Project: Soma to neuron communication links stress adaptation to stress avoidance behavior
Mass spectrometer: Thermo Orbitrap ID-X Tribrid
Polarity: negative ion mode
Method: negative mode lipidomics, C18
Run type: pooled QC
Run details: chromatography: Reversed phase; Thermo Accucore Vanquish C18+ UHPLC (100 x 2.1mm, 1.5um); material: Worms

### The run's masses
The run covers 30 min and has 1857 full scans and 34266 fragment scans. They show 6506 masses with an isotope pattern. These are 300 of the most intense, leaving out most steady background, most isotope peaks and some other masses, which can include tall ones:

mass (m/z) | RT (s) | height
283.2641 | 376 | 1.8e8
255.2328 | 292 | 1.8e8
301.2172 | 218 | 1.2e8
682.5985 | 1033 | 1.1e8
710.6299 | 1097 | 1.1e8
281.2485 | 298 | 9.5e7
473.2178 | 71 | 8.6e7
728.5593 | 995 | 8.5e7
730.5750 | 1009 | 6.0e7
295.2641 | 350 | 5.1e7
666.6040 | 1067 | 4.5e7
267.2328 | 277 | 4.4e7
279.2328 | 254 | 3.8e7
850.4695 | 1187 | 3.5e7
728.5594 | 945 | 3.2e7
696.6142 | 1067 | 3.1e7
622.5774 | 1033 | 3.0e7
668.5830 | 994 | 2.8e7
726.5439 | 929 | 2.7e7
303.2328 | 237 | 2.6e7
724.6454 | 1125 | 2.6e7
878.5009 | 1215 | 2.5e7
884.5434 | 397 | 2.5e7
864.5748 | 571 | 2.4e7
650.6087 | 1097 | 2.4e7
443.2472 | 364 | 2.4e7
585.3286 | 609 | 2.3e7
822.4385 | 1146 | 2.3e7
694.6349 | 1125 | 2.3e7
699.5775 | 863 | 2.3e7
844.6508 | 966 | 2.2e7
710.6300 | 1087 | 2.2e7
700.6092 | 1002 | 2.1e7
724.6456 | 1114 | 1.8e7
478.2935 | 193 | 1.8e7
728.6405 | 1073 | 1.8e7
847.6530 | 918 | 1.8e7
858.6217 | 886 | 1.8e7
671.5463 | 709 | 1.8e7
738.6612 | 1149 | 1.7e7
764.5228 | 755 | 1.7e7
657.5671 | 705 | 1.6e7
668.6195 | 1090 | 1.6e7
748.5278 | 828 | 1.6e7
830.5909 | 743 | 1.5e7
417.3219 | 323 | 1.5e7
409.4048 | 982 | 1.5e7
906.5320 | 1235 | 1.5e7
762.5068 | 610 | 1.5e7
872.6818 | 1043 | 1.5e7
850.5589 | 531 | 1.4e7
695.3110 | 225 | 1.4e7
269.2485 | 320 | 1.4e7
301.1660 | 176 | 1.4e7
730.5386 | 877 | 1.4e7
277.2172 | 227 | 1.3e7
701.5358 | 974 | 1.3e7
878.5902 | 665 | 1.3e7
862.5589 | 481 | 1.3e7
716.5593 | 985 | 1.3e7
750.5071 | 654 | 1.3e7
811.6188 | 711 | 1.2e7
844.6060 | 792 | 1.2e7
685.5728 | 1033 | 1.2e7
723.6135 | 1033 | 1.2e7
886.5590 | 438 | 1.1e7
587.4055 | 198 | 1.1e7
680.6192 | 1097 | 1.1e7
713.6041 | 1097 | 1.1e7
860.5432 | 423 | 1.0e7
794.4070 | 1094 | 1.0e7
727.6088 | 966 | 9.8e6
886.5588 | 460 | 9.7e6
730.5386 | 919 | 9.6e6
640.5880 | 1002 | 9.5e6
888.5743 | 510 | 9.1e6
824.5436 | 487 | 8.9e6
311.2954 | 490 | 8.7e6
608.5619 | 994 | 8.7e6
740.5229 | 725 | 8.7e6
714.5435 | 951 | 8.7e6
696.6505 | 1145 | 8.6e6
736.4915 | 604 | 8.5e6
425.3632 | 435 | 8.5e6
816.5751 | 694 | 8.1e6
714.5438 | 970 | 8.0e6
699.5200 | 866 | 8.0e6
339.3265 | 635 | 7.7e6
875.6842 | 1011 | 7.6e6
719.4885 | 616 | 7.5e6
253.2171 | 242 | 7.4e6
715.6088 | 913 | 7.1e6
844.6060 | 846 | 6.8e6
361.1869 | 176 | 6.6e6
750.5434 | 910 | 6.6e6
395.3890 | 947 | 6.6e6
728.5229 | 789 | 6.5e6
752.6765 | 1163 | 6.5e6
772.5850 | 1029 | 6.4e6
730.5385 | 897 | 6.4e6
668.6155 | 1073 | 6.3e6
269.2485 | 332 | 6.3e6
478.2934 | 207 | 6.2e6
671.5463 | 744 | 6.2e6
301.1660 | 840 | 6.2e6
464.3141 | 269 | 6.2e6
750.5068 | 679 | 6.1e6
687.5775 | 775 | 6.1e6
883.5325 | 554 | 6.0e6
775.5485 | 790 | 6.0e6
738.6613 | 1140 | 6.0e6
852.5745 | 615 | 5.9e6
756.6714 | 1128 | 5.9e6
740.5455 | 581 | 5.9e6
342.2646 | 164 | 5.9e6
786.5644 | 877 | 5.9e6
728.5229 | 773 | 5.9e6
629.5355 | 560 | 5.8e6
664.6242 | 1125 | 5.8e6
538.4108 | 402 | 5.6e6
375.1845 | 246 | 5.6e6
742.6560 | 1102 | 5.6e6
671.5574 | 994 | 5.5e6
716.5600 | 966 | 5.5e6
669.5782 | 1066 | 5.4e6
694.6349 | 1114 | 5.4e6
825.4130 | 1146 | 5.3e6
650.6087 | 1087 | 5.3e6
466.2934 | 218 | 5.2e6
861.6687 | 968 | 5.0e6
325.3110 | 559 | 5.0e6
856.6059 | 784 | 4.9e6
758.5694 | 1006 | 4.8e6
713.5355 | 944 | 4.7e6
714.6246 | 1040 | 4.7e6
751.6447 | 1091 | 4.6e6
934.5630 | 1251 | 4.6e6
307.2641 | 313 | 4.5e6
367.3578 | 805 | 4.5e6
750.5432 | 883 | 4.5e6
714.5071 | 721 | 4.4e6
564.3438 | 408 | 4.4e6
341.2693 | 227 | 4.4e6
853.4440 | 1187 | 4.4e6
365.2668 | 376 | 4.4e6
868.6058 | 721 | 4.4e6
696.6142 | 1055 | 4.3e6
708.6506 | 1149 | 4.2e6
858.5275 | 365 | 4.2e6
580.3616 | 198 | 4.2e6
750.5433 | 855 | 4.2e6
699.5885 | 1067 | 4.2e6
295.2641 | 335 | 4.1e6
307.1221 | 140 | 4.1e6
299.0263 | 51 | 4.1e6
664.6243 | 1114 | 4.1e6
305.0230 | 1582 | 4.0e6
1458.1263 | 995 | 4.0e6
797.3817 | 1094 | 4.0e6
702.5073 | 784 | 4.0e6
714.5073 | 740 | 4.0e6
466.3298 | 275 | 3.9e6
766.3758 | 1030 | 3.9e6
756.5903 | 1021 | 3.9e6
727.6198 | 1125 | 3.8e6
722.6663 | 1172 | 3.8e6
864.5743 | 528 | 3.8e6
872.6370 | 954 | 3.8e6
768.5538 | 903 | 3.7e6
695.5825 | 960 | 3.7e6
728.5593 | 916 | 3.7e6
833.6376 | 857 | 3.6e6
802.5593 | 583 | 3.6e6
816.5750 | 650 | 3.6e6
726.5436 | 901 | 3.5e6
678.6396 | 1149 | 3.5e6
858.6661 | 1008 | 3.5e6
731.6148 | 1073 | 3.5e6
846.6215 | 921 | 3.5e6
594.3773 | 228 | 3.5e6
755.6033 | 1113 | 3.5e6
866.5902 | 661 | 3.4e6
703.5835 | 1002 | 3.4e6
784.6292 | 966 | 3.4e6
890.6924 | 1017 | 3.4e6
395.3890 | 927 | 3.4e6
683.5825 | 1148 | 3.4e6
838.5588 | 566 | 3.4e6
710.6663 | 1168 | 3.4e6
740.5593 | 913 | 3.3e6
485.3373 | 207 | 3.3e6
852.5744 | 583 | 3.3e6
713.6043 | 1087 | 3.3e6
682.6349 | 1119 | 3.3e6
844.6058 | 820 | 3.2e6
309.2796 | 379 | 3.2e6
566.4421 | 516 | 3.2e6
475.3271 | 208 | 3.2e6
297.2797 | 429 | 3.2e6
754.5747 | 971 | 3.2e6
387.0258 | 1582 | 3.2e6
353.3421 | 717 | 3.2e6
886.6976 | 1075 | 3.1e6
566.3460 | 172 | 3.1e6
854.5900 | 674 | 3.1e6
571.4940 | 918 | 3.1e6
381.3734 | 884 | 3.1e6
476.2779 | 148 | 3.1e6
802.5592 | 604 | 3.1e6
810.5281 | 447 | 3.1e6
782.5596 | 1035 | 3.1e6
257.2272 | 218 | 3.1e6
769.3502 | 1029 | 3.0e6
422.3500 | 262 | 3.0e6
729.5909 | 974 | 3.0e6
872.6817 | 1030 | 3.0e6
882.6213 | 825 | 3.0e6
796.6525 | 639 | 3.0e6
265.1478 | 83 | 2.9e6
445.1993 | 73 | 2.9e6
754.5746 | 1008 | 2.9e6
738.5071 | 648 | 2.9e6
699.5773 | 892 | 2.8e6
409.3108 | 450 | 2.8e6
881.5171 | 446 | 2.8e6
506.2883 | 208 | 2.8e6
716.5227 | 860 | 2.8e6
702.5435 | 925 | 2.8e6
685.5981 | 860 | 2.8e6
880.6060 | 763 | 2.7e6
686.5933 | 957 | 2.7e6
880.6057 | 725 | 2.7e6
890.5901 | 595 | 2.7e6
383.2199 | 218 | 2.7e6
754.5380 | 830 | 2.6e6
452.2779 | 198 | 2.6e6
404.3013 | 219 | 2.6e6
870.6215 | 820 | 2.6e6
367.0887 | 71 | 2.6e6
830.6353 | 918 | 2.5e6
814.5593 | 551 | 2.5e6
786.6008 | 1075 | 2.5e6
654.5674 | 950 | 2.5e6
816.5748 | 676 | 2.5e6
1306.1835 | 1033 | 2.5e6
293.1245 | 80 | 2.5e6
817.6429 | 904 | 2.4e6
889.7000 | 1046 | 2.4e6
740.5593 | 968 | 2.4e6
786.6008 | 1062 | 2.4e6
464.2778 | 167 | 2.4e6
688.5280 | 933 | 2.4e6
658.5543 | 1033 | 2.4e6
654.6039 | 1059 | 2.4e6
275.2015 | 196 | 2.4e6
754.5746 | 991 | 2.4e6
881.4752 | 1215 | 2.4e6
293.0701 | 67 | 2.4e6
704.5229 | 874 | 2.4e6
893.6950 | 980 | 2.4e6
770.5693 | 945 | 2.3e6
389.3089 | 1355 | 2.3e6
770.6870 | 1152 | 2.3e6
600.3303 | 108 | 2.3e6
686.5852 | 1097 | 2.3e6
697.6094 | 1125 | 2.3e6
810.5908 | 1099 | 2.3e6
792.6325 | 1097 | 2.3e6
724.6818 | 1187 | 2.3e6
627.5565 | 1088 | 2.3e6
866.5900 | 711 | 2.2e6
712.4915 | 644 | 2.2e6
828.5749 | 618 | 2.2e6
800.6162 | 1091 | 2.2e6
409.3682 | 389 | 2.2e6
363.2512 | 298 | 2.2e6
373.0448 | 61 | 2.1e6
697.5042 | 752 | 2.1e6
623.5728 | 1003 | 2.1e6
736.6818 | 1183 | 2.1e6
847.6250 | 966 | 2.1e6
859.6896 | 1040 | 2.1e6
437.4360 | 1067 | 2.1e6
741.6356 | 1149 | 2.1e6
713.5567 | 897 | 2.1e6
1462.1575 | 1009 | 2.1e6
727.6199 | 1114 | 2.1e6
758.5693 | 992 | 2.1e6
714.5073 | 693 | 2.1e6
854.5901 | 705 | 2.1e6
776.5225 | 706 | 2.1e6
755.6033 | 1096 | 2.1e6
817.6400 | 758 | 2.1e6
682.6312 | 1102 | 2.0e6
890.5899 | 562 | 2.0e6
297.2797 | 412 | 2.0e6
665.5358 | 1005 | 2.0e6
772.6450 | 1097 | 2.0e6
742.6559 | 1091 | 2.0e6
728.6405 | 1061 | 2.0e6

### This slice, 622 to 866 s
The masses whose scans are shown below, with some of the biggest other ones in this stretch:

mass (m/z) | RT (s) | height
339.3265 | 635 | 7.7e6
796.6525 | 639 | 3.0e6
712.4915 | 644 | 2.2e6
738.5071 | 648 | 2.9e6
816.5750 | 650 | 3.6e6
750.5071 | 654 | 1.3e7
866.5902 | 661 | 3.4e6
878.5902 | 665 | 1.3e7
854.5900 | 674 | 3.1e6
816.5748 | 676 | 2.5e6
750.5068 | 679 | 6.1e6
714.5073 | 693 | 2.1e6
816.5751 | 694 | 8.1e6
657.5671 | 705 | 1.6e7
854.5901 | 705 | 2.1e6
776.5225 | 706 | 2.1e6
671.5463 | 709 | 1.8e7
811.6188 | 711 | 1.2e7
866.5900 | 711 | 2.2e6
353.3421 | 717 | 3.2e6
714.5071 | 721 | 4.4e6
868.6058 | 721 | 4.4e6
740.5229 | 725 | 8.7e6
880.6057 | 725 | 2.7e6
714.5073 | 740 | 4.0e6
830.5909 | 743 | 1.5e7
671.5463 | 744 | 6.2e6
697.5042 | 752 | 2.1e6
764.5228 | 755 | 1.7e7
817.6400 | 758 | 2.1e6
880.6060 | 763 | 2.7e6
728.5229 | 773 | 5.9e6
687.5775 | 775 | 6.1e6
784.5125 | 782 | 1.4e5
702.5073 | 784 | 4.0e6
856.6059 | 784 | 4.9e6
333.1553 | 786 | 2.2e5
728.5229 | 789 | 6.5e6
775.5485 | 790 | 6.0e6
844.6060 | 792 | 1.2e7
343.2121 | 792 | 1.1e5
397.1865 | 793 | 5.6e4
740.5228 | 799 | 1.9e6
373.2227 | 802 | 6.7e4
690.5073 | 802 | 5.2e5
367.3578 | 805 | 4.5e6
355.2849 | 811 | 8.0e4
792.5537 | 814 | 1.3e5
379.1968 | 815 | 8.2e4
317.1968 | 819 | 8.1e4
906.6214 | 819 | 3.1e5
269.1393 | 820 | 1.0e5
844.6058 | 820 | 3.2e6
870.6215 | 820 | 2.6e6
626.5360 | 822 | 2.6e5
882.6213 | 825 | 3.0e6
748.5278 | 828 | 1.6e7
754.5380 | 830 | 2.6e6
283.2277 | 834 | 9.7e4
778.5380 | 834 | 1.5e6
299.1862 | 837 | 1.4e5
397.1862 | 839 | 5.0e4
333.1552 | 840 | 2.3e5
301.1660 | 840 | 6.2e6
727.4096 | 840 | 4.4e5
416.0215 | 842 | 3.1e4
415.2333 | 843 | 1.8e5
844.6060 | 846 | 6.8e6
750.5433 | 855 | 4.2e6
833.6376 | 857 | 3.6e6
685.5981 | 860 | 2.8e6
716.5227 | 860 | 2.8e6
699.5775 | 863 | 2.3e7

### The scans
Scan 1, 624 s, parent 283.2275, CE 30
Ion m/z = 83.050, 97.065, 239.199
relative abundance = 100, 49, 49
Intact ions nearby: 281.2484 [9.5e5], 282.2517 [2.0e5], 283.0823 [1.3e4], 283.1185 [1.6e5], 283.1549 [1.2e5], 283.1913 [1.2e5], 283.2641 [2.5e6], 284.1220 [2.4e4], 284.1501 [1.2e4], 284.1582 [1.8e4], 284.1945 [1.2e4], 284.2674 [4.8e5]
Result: Tentative composition C17H31O3-. Another ion of the same compound would help confirm this. The spectrum may be mixed.
Peaks: m/z 83.050 C5H7O-; m/z 97.065 C6H9O-

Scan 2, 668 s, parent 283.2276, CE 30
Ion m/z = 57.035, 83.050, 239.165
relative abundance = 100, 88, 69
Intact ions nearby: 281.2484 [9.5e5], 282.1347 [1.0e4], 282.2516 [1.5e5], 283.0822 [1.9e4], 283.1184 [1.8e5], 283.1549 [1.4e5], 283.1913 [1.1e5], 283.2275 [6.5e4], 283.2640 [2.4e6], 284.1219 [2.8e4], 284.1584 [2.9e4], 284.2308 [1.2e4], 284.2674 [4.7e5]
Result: The ion is C17H31O3-.
Peaks: m/z 57.035 C3H5O-; m/z 83.050 C5H7O-; m/z 239.165 C14H23O3-
Ranked candidates for C17H32O3 [M-H]-: 6-oxoheptadecanoic acid, CCCCCCCCCCCC(=O)CCCCC(=O)O, p=0.10; other, p=0.90

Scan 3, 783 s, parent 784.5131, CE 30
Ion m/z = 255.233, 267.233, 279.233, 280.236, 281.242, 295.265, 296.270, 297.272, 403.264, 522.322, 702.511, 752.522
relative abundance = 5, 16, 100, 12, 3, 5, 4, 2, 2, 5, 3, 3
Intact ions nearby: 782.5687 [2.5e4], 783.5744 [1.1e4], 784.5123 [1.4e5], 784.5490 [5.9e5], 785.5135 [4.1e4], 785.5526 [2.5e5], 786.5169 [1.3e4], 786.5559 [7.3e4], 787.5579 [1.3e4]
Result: C42H75NO10P-; most likely C42H76NO10P as [M-H]-. No structure assigned. Likely class: Glycerophospholipids.
Peaks: m/z 255.233 C16H31O2-; m/z 267.233 C17H31O2-; m/z 279.233 C18H31O2-; m/z 295.265 C19H35O2-

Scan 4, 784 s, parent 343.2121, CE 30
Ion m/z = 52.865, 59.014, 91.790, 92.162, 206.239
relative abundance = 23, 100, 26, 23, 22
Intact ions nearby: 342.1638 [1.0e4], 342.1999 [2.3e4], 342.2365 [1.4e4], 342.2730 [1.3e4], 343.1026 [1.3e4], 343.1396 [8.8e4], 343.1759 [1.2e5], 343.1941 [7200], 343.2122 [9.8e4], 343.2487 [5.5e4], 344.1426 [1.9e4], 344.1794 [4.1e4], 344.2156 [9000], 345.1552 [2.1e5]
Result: The ion is C18H31O6-. This scan alone may not settle the call. The spectrum may be mixed.
Peaks: m/z 59.014 C2H3O2-

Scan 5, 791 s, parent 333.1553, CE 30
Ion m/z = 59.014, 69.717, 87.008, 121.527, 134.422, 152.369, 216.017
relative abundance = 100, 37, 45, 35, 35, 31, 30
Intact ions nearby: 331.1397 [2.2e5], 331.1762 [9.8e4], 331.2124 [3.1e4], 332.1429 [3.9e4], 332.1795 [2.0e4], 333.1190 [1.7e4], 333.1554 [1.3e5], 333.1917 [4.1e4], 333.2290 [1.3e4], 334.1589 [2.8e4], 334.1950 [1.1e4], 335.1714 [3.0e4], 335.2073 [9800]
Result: Tentative composition C15H25O8-. Some main peaks are unassigned, so the spectrum may be mixed.

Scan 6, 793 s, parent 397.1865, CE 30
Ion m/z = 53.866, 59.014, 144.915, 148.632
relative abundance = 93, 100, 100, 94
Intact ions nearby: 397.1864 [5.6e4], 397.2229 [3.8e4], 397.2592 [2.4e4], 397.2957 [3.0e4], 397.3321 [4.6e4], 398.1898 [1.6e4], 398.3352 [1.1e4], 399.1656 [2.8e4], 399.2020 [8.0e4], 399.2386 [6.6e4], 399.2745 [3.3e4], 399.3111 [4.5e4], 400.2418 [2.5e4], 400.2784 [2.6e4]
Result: Tentative composition C20H29O8-. Another ion of the same compound would help confirm this. Some main peaks are unassigned, so the spectrum may be mixed. The spectrum may be mixed.

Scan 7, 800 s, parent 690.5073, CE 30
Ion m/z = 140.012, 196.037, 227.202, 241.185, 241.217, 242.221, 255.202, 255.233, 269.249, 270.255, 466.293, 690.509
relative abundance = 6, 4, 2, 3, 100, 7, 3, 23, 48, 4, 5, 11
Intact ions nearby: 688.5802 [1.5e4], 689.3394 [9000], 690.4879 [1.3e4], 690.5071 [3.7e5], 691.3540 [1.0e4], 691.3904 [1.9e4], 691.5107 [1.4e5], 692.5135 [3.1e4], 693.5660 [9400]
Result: Lipid: PE 32:0 (C37H74NO8P, [M-H]-).
Peaks: m/z 140.012 C2H7NO4P-; m/z 241.217 C15H29O2-; m/z 255.233 C16H31O2-; m/z 269.249 C17H33O2-; m/z 466.293 C22H45NO7P-; m/z 690.509 C37H73NO8P- (precursor)

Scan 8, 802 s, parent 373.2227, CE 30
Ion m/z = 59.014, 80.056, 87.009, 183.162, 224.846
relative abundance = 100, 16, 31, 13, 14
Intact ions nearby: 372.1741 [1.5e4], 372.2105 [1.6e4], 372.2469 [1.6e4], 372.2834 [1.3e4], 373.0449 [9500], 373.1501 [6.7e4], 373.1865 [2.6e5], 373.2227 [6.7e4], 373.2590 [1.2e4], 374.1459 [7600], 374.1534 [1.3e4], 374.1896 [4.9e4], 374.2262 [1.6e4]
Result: Tentative composition C19H33O7-. The spectrum may be mixed.
Peaks: m/z 59.014 C2H3O2-; m/z 87.009 C3H3O3-

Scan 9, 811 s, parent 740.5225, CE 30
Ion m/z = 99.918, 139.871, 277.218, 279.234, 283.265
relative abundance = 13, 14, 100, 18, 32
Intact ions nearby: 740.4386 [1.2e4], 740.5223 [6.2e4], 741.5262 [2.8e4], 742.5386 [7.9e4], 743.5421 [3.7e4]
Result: C41H75NO8P-; most likely C41H76NO8P as [M-H]-. No structure assigned. Likely class: Glycerophospholipids.
Peaks: m/z 277.218 C18H29O2-

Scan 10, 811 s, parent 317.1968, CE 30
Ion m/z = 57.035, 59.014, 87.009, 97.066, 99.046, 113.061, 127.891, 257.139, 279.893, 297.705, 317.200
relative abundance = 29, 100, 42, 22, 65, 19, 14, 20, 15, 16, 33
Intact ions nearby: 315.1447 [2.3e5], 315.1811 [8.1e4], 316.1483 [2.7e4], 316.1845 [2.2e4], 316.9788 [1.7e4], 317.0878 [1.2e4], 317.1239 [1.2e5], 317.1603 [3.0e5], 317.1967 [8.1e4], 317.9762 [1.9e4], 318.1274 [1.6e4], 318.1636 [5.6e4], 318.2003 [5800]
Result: The ion is C16H29O6-.
Peaks: m/z 57.035 C3H5O-; m/z 59.014 C2H3O2-; m/z 87.009 C3H3O3-; m/z 97.066 C6H9O-; m/z 99.046 C5H7O2-; m/z 113.061 C6H9O2-; m/z 257.139 C13H21O5-; m/z 317.200 C16H29O6- (precursor)

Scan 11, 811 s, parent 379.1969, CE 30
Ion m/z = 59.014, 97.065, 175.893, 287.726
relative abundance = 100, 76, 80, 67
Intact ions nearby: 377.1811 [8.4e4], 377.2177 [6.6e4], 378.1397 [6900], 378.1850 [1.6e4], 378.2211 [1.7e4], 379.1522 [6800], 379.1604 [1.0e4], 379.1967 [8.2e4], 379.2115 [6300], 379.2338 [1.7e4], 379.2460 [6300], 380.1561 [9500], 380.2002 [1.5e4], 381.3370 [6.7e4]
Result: The ion is C17H31O9-.
Peaks: m/z 59.014 C2H3O2-; m/z 97.065 C6H9O-

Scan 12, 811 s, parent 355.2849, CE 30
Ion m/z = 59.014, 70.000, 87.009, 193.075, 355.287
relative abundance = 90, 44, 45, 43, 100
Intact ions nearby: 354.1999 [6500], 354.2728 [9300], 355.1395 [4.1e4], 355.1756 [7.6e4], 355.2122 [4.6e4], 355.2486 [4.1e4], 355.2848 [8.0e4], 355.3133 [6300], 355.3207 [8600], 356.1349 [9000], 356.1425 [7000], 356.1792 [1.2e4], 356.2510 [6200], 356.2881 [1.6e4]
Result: The ion is C21H39O4-.
Peaks: m/z 59.014 C2H3O2-; m/z 87.009 C3H3O3-; m/z 355.287 C21H39O4- (precursor)

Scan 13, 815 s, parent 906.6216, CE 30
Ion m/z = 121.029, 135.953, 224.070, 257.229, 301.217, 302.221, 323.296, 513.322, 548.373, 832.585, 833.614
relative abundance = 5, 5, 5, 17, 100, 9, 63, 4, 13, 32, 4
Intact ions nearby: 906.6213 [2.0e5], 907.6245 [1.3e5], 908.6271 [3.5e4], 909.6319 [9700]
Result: Lipid: PC 20:5_21:1 (C49H86NO8P, [M+CH3COO]-).
Peaks: m/z 121.029 C7H5O2-; m/z 224.070 C7H15NO5P-; m/z 301.217 C20H29O2-; m/z 323.296 C21H39O2-; m/z 513.322 C31H45O6-; m/z 548.373 C28H55NO7P-; m/z 832.585 C48H83NO8P-

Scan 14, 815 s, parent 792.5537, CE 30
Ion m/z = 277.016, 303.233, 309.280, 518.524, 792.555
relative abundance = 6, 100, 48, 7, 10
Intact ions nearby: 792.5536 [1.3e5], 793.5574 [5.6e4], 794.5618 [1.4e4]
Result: [M-H]- of PE 40:5, C45H80NO8P.
Peaks: m/z 303.233 C20H31O2-; m/z 309.280 C20H37O2-; m/z 792.555 C45H79NO8P- (precursor)

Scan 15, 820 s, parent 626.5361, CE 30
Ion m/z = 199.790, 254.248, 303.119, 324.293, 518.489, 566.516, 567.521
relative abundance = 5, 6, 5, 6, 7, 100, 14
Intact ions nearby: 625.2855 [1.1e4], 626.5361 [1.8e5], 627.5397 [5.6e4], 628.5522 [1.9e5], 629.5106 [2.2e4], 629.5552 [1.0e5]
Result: C37H72NO6-; most likely C35H69NO4 as [M+CH3COO]-. No structure assigned.
Peaks: m/z 254.248 C16H32NO-; m/z 566.516 C35H68NO4-

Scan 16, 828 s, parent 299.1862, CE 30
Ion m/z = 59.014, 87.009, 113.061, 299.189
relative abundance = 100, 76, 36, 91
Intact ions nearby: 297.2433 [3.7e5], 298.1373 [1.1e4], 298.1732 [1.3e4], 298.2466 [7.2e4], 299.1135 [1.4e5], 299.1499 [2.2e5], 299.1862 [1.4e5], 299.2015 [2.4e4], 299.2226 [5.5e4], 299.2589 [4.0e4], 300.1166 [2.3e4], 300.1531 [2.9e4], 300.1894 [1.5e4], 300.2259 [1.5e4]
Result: The ion is C16H27O5-.
Peaks: m/z 59.014 C2H3O2-; m/z 87.009 C3H3O3-; m/z 113.061 C6H9O2-; m/z 299.189 C16H27O5- (precursor)

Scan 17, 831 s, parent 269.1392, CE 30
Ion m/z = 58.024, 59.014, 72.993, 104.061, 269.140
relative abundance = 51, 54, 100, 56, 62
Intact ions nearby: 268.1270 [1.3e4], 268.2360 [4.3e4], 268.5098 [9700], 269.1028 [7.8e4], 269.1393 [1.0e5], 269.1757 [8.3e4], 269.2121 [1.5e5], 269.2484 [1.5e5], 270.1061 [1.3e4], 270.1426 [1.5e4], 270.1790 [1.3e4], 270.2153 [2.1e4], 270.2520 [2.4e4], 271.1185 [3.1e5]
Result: The ion is C14H21O5-.
Peaks: m/z 59.014 C2H3O2-; m/z 72.993 C2HO3-; m/z 269.140 C14H21O5- (precursor)

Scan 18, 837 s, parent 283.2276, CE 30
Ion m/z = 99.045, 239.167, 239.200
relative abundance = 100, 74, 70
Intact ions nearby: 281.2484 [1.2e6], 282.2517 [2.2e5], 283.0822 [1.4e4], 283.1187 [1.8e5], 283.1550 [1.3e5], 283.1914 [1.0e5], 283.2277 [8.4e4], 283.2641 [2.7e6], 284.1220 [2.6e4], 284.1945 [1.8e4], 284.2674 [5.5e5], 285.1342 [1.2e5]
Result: Tentative composition C17H31O3-. The spectrum may be mixed.

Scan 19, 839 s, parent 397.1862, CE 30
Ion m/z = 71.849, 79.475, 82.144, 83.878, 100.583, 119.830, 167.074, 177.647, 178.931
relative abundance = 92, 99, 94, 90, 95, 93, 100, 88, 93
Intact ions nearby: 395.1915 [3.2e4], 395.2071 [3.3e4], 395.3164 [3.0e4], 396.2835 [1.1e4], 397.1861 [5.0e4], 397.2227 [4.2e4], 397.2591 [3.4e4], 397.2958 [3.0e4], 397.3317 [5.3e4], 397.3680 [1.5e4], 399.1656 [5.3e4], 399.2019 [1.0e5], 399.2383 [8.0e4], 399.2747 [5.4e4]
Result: Tentative composition C20H29O8-. Another ion of the same compound would help confirm this. Some main peaks are unassigned, so the spectrum may be mixed. The spectrum may be mixed.

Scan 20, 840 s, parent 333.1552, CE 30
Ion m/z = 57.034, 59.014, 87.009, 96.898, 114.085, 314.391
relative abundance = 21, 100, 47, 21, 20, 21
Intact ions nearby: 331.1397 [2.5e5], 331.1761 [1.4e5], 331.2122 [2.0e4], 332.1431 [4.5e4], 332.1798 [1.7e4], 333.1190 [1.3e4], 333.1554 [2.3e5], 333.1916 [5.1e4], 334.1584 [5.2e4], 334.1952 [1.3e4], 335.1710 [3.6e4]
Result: Tentative composition C15H25O8-.
Peaks: m/z 57.034 C3H5O-; m/z 59.014 C2H3O2-; m/z 87.009 C3H3O3-

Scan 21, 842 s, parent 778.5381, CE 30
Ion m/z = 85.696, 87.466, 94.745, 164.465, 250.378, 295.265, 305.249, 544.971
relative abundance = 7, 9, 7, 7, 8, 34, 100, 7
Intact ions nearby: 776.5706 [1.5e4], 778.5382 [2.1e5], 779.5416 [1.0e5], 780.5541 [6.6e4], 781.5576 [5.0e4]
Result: C44H77NO8P-; most likely C44H78NO8P as [M-H]-. No structure assigned. Likely class: Glycerophospholipids.
Peaks: m/z 305.249 C20H33O2-
Ranked candidates for C44H78NO8P [M-H]-: CCC=CCC=CCC=CCCCCCCCCCC(=O)OCC(O)COP(=O)(O)OCCNC(=O)CCCCCCCC=CCC=CCCCCCC, p=0.09; PE-NMe(18:2(9Z,12Z)/20:3(5Z,8Z,11Z)), CCCCCC=CCC=CCCCCCCCC(=O)OCC(COP(=O)(O)OCCNC)OC(=O)CCCC=CCC=CCC=CCCCCCCCC, p=0.05; PE-NMe(18:2(9Z,12Z)/20:3(8Z,11Z,14Z)), CCCCCC=CCC=CCC=CCCCCCCC(=O)OC(COC(=O)CCCCCCCC=CCC=CCCCCC)COP(=O)(O)OCCNC, p=0.04; other, p=0.82

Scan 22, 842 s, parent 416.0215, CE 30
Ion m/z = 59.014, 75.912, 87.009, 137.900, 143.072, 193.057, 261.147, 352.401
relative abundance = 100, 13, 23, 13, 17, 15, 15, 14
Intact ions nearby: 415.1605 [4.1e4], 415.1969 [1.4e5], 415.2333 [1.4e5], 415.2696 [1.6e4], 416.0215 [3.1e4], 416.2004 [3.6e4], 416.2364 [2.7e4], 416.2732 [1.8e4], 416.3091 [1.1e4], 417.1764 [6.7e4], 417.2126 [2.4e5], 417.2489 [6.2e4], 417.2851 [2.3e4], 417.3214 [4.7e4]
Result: Formula: undetermined. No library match. The spectrum may be mixed.

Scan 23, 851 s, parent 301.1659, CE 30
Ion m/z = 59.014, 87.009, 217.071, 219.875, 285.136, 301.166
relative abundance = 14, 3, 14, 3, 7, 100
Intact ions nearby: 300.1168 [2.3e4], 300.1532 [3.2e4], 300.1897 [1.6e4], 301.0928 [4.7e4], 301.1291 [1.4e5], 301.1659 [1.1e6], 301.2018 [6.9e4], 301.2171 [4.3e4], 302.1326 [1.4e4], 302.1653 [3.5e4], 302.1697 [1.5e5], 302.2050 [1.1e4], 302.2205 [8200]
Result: The ion is C15H25O6-. This scan alone may not settle the call.
Peaks: m/z 59.014 C2H3O2-; m/z 87.009 C3H3O3-; m/z 217.071 C9H13O6-; m/z 301.166 C15H25O6- (precursor)

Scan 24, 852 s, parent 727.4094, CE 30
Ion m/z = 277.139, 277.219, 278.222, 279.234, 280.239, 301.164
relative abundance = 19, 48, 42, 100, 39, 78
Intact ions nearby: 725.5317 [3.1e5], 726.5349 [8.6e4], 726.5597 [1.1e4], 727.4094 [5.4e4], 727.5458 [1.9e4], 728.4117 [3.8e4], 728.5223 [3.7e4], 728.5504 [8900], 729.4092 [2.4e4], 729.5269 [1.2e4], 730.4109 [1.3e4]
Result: Formula: undetermined. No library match.

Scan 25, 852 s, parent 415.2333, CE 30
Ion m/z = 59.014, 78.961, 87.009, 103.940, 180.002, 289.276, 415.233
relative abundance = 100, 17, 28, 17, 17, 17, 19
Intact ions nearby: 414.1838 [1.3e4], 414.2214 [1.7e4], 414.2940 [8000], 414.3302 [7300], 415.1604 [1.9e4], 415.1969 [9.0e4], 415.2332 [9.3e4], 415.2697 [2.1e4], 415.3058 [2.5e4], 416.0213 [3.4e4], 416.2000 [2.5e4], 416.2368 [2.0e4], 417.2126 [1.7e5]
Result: Tentative composition C21H35O8-. The spectrum may be mixed.
Peaks: m/z 59.014 C2H3O2-; m/z 87.009 C3H3O3-; m/z 415.233 C21H35O8- (precursor)

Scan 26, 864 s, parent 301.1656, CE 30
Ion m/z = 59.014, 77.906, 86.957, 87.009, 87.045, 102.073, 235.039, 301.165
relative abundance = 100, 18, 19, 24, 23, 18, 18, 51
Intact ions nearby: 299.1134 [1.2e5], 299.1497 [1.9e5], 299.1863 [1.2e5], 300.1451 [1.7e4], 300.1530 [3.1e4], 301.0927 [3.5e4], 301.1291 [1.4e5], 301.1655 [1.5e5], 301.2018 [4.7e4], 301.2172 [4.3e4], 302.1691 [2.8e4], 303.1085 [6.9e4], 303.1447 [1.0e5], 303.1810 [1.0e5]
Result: The ion is C15H25O6-.
Peaks: m/z 59.014 C2H3O2-; m/z 87.009 C3H3O3-; m/z 87.045 C4H7O2-; m/z 301.165 C15H25O6- (precursor)

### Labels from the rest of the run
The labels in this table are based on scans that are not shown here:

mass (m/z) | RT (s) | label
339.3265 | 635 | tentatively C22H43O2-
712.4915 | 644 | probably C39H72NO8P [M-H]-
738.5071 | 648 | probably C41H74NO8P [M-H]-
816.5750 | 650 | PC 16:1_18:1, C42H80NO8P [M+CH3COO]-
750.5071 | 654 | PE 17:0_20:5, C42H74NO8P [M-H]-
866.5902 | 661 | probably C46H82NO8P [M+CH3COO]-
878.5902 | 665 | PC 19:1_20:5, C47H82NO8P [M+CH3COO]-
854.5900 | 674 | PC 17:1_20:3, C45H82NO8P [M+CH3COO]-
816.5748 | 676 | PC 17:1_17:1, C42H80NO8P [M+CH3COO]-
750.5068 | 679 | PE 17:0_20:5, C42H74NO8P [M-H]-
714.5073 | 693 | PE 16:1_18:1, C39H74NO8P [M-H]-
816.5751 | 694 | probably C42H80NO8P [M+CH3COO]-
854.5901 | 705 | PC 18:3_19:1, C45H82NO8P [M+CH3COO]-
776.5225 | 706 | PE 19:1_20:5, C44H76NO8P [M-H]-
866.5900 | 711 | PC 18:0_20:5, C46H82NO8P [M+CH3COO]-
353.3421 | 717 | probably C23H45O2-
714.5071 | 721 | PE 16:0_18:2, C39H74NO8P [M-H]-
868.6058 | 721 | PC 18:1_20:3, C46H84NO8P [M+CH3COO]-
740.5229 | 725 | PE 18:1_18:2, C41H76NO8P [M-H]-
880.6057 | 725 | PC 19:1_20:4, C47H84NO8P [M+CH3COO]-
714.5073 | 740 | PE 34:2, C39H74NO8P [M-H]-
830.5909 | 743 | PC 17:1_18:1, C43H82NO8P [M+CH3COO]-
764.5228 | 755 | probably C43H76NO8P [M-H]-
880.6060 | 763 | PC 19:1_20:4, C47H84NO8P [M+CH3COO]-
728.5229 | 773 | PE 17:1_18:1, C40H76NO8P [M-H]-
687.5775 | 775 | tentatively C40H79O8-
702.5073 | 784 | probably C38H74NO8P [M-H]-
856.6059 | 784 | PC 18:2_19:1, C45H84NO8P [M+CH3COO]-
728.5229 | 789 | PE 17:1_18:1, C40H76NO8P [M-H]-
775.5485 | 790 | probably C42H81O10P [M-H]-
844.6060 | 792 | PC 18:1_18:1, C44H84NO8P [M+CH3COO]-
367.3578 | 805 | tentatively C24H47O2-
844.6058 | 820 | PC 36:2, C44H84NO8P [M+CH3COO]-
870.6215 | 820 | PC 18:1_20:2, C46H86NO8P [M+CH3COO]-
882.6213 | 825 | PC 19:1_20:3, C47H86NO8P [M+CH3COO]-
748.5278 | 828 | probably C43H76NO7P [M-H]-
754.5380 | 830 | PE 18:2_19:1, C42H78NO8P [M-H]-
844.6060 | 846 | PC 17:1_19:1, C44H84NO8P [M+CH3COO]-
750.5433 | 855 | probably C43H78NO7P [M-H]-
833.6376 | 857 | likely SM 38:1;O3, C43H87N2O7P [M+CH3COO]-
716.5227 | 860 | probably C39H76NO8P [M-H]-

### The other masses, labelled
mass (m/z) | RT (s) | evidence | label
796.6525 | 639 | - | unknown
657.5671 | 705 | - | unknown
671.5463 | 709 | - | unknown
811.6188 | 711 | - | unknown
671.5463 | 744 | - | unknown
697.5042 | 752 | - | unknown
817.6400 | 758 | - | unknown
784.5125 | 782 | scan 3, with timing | probably C42H76NO10P [M-H]-, though it may just be [M-H+CH3COONa]- of the molecule that gives 702.5073 (C38H74NO8P)
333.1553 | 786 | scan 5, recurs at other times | tentatively C15H25O8- (the spectrum may be mixed) (perhaps background, or a peak's tail)
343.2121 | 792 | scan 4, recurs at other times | probably C18H31O6- (the spectrum may be mixed) (perhaps background, or a peak's tail)
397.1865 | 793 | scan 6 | tentatively C20H29O8- (the spectrum may be mixed)
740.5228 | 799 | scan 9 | probably C41H76NO8P [M-H]-
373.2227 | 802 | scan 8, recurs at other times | tentatively C19H33O7- (the spectrum may be mixed) (perhaps background, or a peak's tail)
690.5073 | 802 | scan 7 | PE 32:0, C37H74NO8P [M-H]-
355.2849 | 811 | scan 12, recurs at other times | C21H39O4- (perhaps background, or a peak's tail)
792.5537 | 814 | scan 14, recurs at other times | PE 40:5, C45H80NO8P [M-H]- (perhaps background, or a peak's tail)
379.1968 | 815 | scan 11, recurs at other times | C17H31O9- (perhaps background, or a peak's tail)
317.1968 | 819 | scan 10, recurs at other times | C16H29O6- (perhaps background, or a peak's tail)
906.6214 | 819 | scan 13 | PC 20:5_21:1, C49H86NO8P [M+CH3COO]-
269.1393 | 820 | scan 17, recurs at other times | C14H21O5- (perhaps background, or a peak's tail)
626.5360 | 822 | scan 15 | probably C35H69NO4 [M+CH3COO]-
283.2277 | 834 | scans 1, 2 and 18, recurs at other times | tentatively C17H31O3- (the spectrum may be mixed) (perhaps background, or a peak's tail)
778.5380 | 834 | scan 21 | probably C44H78NO8P [M-H]-
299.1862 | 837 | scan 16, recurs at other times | C16H27O5- (perhaps background, or a peak's tail)
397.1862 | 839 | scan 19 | tentatively C20H29O8- (the spectrum may be mixed)
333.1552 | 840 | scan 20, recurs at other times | tentatively C15H25O8- (perhaps background, or a peak's tail)
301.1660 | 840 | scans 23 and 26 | probably C15H25O6-
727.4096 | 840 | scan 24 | unknown
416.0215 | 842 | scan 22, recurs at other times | unknown (perhaps background, or a peak's tail)
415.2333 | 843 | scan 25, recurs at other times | tentatively C21H35O8- (the spectrum may be mixed) (perhaps background, or a peak's tail)
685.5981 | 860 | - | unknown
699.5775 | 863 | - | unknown